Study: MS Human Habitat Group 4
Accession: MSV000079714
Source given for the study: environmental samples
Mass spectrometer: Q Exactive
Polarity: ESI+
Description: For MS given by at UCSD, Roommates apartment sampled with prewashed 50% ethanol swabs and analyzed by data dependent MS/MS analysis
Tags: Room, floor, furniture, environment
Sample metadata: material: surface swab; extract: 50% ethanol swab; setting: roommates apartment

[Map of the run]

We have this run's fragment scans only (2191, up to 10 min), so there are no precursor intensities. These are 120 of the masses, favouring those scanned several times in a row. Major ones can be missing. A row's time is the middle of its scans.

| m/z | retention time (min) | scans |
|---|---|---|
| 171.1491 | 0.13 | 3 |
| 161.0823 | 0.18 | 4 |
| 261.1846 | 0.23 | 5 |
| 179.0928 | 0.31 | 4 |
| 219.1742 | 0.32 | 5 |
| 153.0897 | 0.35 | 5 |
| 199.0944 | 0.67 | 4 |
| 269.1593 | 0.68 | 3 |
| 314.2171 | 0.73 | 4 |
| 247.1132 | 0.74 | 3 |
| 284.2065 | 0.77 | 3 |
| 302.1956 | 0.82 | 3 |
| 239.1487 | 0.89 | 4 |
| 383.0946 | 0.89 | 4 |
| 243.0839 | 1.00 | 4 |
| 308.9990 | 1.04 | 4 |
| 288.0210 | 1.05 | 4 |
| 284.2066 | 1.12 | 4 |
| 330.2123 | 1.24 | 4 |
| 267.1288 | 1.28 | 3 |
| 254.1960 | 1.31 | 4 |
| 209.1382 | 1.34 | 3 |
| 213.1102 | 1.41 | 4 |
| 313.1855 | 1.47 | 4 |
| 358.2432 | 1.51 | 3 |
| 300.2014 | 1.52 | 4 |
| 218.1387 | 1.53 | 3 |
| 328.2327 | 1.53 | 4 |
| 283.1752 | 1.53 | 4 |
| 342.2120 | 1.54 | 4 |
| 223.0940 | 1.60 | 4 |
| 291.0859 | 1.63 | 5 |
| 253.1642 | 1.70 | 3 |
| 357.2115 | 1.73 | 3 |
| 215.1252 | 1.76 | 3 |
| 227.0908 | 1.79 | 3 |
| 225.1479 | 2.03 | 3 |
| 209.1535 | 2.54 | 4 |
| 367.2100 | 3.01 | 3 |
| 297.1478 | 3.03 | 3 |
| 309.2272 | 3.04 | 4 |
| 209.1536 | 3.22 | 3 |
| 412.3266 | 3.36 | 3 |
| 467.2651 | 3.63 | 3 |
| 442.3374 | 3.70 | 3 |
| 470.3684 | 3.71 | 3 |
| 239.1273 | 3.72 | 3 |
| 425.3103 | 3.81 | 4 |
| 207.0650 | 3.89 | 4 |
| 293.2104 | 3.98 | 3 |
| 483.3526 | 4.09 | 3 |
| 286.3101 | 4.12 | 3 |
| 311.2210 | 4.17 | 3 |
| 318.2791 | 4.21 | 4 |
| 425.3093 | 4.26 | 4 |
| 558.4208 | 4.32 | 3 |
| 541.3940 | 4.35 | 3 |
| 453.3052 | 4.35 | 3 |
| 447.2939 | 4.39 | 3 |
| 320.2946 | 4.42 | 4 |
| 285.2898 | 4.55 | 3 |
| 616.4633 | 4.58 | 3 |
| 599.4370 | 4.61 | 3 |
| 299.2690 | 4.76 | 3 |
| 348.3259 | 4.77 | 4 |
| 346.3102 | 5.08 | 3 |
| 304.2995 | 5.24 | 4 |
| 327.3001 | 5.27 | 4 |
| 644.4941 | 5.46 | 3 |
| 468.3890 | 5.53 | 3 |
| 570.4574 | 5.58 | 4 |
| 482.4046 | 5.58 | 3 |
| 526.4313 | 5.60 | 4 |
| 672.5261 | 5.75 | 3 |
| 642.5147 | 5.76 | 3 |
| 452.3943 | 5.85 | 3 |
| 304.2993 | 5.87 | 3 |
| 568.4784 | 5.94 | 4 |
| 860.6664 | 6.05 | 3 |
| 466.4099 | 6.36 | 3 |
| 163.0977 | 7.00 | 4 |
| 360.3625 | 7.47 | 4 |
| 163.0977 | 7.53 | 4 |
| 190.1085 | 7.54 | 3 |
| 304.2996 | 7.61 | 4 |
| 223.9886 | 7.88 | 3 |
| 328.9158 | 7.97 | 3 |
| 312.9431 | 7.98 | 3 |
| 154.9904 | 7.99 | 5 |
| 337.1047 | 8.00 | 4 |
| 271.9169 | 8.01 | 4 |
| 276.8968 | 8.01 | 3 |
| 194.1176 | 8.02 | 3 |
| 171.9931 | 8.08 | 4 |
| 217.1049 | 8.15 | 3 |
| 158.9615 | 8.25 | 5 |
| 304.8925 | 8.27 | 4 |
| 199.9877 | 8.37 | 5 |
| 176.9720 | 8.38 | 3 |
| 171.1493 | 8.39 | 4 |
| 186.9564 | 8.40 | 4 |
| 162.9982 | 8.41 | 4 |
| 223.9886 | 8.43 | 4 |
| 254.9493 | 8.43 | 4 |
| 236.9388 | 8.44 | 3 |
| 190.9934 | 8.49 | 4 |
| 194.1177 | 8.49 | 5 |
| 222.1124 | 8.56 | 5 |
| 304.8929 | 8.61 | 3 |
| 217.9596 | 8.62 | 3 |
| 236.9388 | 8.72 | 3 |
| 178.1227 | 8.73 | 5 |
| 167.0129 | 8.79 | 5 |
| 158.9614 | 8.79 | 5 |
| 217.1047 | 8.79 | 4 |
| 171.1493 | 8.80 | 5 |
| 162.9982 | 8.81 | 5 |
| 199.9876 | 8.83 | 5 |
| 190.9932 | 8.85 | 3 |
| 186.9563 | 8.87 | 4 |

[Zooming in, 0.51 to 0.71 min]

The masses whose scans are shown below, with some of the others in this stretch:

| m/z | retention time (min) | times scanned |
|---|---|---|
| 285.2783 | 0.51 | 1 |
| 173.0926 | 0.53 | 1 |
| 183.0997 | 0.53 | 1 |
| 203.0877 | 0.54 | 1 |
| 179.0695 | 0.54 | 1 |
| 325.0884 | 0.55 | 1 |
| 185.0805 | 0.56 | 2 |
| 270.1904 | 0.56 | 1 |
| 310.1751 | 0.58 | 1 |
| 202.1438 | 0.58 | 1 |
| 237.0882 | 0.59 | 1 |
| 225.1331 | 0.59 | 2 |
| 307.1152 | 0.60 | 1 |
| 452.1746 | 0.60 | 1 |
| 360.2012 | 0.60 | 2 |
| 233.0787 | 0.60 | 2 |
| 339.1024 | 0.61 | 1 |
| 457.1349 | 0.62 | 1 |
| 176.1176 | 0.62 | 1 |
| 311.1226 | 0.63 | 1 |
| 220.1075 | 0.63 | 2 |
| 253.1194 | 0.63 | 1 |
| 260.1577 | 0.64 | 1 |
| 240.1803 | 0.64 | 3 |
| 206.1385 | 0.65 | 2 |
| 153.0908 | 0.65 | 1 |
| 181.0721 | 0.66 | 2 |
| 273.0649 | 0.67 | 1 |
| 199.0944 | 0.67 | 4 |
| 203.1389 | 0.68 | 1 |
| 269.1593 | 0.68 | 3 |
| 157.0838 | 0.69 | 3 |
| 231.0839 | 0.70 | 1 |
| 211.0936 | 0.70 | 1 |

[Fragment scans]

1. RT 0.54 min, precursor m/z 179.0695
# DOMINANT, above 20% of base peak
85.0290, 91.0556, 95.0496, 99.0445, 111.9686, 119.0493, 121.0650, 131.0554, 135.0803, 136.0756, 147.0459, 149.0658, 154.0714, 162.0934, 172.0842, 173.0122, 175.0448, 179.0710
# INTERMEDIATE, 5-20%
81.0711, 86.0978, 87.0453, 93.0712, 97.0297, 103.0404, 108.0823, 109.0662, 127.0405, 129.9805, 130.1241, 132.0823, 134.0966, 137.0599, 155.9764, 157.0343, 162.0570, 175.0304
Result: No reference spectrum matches. No confident formula. Losses from the precursor: C2H2O to 137.0599, CO2 to 135.0803, C2H4O2 to 119.0493. Low-mass fragments fit 121.0650 C8H9O+, 99.0445 C5H7O2+, 95.0496 C6H7O+, 85.0290 C4H5O2+.

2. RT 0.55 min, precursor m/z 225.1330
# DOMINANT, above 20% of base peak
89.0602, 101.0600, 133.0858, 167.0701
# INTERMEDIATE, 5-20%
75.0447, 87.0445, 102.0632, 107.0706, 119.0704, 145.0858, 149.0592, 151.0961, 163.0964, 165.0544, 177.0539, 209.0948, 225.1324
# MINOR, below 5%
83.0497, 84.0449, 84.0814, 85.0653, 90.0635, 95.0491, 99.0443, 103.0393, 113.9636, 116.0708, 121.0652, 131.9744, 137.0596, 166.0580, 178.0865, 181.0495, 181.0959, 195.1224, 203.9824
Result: Likely formula C9H20O6 ([M+H]+, ion C9H21O6+). (p = 0.92).
Candidates for C9H20O6 [M+H]+, with the chance of each: 3-[2-[2-(2-hydroxyethoxy)ethoxy]ethoxy]propane-1,2-diol, OCCOCCOCCOCC(O)CO 0.21; OCCOCCOCC(O)COCCO 0.09; 2-[2,3-bis(2-hydroxyethoxy)propoxy]ethanol, OCCOCC(COCCO)OCCO 0.04; something else 0.66
Annotated peaks: 225.1324 C9H21O6+ (precursor); 163.0964 C7H15O4+ (loss of C2H6O2); 151.0961 C6H15O4+ (loss of C3H6O2); 145.0858 C7H13O3+; 137.0596 C8H9O2+; 119.0704 C5H11O3+ (loss of C4H10O3); 107.0706 C4H11O3+ (loss of C5H10O3); 101.0600 C5H9O2+; 99.0443 C5H7O2+; 89.0602 C4H9O2+ (loss of C5H12O4); 87.0445 C4H7O2+; 85.0653 C5H9O+; 75.0447 C3H7O2+ (loss of C6H14O4)

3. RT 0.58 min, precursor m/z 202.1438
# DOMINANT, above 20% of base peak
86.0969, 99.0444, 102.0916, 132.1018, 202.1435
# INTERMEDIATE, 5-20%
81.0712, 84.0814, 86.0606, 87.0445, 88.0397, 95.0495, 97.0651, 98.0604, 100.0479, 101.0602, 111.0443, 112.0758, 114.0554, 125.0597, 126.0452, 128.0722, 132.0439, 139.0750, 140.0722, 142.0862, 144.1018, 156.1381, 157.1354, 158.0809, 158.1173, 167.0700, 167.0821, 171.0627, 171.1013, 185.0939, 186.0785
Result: Likely formula C10H19NO3 ([M+H]+, ion C10H20NO3+). (p = 0.84).
Annotated peaks: 202.1435 C10H20NO3+ (precursor); 171.1013 C9H15O3+ (loss of CH5N); 158.1173 C8H16NO2+ (loss of C2H4O); 158.0809 C7H12NO3+ (loss of C3H8); 156.1381 C9H18NO+ (loss of CH2O2); 144.1018 C7H14NO2+ (loss of C3H6O); 142.0862 C7H12NO2+ (loss of C3H8O); 139.0750 C8H11O2+; 132.1018 C6H14NO2+ (loss of C4H6O); 125.0597 C7H9O2+; 114.0554 C5H8NO2+ (loss of C5H12O); 112.0758 C6H10NO+ (loss of C4H10O2); 111.0443 C6H7O2+; 102.0916 C5H12NO+ (loss of C5H8O2); 101.0602 C5H9O2+ (loss of C5H11NO); 99.0444 C5H7O2+ (loss of C5H13NO); 98.0604 C5H8NO+ (loss of C5H12O2); 97.0651 C6H9O+ (loss of C4H11NO2); 95.0495 C6H7O+; 88.0397 C3H6NO2+ (loss of C7H14O); 87.0445 C4H7O2+ (loss of C6H13NO); 86.0969 C5H12N+ (loss of C5H8O3); 86.0606 C4H8NO+ (loss of C6H12O2); 84.0814 C5H10N+ (loss of C5H10O3)

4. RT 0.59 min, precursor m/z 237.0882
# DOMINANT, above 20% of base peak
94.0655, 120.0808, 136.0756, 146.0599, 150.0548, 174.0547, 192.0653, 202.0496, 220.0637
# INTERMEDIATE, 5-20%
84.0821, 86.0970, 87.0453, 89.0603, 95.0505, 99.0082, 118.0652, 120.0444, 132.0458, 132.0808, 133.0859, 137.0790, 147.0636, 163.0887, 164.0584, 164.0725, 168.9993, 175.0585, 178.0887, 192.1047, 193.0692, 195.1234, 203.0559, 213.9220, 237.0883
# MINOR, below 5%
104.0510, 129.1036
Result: Probably not a sample metabolite as such: calcium adduct ion, CaC7H19NO5+. (p = 0.56)

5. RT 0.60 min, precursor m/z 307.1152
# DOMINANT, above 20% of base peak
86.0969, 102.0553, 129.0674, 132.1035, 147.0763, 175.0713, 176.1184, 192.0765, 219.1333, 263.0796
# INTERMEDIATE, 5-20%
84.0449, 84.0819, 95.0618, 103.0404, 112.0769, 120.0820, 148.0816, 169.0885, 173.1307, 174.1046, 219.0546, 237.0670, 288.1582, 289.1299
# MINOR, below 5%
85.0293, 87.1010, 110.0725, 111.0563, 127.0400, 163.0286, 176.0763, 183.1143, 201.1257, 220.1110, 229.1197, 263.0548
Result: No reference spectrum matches. No confident formula. Low-mass fragments fit 147.0763 C5H11N2O3+, 102.0553 C4H8NO2+, 86.0969 C5H12N+, 84.0449 C4H6NO+.

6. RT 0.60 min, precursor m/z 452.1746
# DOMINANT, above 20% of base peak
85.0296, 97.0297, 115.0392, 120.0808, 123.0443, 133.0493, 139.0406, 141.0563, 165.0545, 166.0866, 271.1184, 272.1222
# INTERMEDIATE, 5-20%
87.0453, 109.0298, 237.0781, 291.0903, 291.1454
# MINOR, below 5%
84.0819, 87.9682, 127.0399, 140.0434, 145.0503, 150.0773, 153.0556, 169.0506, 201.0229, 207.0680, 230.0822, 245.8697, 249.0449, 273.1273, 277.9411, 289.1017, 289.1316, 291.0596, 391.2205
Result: Tentative composition C18H30NO12+. A better scan would help confirm this. (p = 0.80).
Annotated peaks: 291.1454 C13H23O7+ (loss of C5H7NO5); 271.1184 C13H19O6+ (loss of C5H11NO6); 166.0866 C9H12NO2+; 165.0545 C9H9O3+; 145.0503 C6H9O4+; 133.0493 C5H9O4+; 127.0399 C6H7O3+; 123.0443 C7H7O2+; 115.0392 C5H7O3+

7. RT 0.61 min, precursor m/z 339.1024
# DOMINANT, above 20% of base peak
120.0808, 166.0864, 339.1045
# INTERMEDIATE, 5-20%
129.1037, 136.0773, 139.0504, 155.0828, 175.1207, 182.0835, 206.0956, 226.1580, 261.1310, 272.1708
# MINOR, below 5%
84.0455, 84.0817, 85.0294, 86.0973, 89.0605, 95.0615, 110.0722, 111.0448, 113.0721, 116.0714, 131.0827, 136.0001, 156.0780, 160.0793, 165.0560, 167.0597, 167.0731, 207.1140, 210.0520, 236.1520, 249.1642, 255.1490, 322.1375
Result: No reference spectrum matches. No confident formula. Low-mass fragments fit 139.0504 C6H7N2O2+, 120.0808 C8H10N+, 116.0714 C5H10NO2+, 111.0448 C6H7O2+, 89.0605 C4H9O2+, 86.0973 C5H12N+, 84.0817 C5H10N+.

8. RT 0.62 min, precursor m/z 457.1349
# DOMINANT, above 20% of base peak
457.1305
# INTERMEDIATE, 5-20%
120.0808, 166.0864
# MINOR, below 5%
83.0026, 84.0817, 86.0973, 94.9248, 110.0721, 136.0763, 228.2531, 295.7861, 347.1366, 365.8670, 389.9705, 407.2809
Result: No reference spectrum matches. Ranked ion formulas (unconfirmed): C21H21N4O8+, score 0.19. Low-mass fragments fit 136.0763 C8H10NO+, 120.0808 C8H10N+, 86.0973 C5H12N+, 84.0817 C5H10N+.

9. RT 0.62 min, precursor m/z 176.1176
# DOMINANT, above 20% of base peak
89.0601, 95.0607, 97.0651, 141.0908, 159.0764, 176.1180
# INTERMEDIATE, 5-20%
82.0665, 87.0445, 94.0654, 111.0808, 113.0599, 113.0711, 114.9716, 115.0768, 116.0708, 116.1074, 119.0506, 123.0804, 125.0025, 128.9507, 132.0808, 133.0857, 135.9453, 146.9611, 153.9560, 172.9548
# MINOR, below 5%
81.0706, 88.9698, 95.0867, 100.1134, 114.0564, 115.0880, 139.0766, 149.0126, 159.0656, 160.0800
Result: Tentative composition C10H14N3+. The call may need more than this one scan. Some main peaks are unassigned, so the spectrum may be mixed.

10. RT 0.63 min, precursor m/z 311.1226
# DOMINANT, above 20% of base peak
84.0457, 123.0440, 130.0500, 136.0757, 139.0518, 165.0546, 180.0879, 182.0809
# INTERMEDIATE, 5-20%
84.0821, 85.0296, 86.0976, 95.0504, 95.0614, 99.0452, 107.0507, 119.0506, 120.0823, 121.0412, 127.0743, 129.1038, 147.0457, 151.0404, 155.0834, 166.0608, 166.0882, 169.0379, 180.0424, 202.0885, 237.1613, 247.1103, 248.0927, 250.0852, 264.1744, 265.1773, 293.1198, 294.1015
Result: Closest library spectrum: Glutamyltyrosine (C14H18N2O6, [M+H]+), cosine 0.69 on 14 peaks; too weak to name it. No confident formula. Losses from the precursor: C5H7NO3 to 182.0809. Low-mass fragments fit 130.0500 C5H8NO3+.

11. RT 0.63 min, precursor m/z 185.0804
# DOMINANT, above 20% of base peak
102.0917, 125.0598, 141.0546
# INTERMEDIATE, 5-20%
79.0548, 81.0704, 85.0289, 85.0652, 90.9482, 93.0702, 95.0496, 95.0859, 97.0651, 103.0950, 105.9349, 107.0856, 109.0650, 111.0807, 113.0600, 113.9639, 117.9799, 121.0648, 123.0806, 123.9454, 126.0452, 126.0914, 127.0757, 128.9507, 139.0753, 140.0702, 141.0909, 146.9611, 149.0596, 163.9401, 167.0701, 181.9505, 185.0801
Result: Likely formula C9H12O4 ([M+H]+, ion C9H13O4+).

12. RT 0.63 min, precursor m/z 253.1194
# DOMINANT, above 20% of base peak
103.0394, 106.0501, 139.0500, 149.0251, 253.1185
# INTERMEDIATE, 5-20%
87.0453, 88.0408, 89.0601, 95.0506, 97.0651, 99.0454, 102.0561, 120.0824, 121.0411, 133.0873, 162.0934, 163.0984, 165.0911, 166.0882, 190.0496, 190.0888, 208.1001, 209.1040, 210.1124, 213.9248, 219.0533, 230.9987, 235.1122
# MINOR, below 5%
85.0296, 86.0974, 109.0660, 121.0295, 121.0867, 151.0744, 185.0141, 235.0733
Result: Likely formula C12H16N2O4 ([M+H]+, ion C12H17N2O4+). (p = 0.93).
Annotated peaks: 253.1185 C12H17N2O4+ (precursor); 210.1124 C11H16NO3+ (loss of HNCO); 209.1040 C11H15NO3+•; 190.0496 C10H8NO3+; 165.0911 C10H13O2+ (loss of C2H4N2O2); 163.0984 C10H13NO+•; 139.0500 C6H7N2O2+ (loss of C6H10O2); 121.0295 C7H5O2+ (loss of C5H12N2O2); 106.0501 C3H8NO3+ (loss of C9H9NO); 103.0394 C4H7O3+ (loss of C8H10N2O); 102.0561 C4H8NO2+ (loss of C8H9NO2); 97.0651 C6H9O+ (loss of C6H8N2O3); 89.0601 C4H9O2+ (loss of C8H8N2O2); 86.0974 C5H12N+ (loss of C7H5NO4)

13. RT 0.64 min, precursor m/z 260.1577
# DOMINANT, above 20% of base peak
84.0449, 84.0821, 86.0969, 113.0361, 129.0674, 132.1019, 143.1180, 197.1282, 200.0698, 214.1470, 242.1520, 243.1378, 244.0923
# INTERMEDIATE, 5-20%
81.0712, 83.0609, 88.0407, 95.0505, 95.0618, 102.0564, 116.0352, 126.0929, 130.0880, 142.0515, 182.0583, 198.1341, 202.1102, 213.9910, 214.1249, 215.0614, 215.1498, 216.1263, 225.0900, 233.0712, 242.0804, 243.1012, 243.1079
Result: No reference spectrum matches. No confident formula. Low-mass fragments fit 86.0969 C5H12N+.

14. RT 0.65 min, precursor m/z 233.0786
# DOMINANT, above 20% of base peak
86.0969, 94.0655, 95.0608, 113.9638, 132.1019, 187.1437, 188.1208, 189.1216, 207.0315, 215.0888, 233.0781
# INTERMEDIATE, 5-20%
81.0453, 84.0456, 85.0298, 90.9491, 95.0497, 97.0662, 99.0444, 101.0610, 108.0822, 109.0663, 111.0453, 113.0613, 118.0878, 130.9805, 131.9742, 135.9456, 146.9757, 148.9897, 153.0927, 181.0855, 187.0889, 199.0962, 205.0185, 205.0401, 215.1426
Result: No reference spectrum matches. No confident formula. Low-mass fragments fit 99.0444 C5H7O2+, 95.0608 C5H7N2+, 95.0497 C6H7O+, 94.0655 C6H8N+, 86.0969 C5H12N+, 81.0453 C4H5N2+.

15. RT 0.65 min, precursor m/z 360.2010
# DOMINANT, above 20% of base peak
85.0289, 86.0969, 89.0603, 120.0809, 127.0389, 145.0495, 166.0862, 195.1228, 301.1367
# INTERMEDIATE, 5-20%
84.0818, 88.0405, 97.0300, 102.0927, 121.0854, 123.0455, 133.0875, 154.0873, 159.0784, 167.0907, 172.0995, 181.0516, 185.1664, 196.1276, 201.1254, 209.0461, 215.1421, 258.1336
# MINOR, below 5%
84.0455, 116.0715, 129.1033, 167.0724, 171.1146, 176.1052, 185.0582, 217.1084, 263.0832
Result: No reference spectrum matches. Ranked ion formulas (unconfirmed): C17H30NO7+, score 0.62. Assuming C17H30NO7+: fragments: 258.1336 C12H20NO5+, 217.1084 C10H17O5+, 195.1228 C8H19O5+, 166.0862 C9H12NO2+, 154.0873 C8H12NO2+, 145.0495 C6H9O4+, 127.0389 C6H7O3+, 89.0603 C4H9O2+, 85.0289 C4H5O2+.

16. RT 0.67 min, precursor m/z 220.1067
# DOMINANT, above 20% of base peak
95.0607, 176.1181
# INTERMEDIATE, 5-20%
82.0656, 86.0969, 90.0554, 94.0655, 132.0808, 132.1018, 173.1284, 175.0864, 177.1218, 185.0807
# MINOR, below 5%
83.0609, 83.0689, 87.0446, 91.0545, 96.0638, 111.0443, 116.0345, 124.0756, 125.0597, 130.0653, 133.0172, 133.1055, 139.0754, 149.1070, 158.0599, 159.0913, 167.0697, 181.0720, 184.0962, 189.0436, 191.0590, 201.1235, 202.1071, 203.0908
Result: Likely formula C11H13N3O2 ([M+H]+, ion C11H14N3O2+). (p = 0.77).
Annotated peaks: 176.1181 C10H14N3+ (loss of CO2); 175.0864 C10H11N2O+ (loss of CH3NO); 132.0808 C9H10N+ (loss of C2H4N2O2); 95.0607 C5H7N2+ (loss of C6H7NO2); 94.0655 C6H8N+ (loss of C5H6N2O2); 90.0554 C3H8NO2+ (loss of C8H6N2); 82.0656 C5H8N+ (loss of C6H6N2O2)

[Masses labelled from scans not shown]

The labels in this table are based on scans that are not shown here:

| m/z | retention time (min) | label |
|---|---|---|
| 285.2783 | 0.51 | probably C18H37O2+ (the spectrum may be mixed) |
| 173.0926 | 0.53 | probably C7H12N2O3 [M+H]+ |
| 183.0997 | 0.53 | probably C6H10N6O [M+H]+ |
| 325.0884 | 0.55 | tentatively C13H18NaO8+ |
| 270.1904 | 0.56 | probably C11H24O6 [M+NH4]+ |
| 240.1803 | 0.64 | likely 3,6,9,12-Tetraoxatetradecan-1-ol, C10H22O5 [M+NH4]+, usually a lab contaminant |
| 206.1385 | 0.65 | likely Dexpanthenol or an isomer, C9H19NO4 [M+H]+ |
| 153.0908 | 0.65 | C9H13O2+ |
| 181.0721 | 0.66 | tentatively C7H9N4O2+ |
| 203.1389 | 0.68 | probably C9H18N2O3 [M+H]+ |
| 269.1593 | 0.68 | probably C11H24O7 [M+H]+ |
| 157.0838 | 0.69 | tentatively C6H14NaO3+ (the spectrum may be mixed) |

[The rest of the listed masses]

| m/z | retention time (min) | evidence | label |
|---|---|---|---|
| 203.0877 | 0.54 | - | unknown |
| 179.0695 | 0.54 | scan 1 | unknown |
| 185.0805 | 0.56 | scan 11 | probably C9H12O4 [M+H]+ |
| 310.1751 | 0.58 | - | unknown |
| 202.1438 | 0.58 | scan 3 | probably C10H19NO3 [M+H]+ |
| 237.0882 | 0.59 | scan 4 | probably a calcium adduct ion |
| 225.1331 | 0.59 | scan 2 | probably C9H20O6 [M+H]+ |
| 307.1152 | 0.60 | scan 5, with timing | probably [M+K]+ of the molecule that gives 269.1593 (C11H24O7) |
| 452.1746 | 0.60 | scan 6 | tentatively C18H30NO12+ |
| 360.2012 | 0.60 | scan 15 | unknown |
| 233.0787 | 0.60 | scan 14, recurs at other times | unknown (perhaps background, or a peak's tail) |
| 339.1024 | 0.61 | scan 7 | unknown |
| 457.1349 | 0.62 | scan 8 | unknown |
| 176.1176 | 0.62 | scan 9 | tentatively C10H14N3+ (the spectrum may be mixed) |
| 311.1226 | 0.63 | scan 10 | unknown |
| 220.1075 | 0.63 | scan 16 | probably C11H13N3O2 [M+H]+ |
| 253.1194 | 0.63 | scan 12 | probably C12H16N2O4 [M+H]+ |
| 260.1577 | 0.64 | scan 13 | unknown |
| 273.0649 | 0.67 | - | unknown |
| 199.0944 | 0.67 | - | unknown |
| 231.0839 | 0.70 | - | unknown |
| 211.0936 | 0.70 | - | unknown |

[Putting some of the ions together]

- At 0.68 min, 2 masses probably come from one molecule, C11H24O7: 269.1593 [M+H]+ and 307.1152 [M+K]+.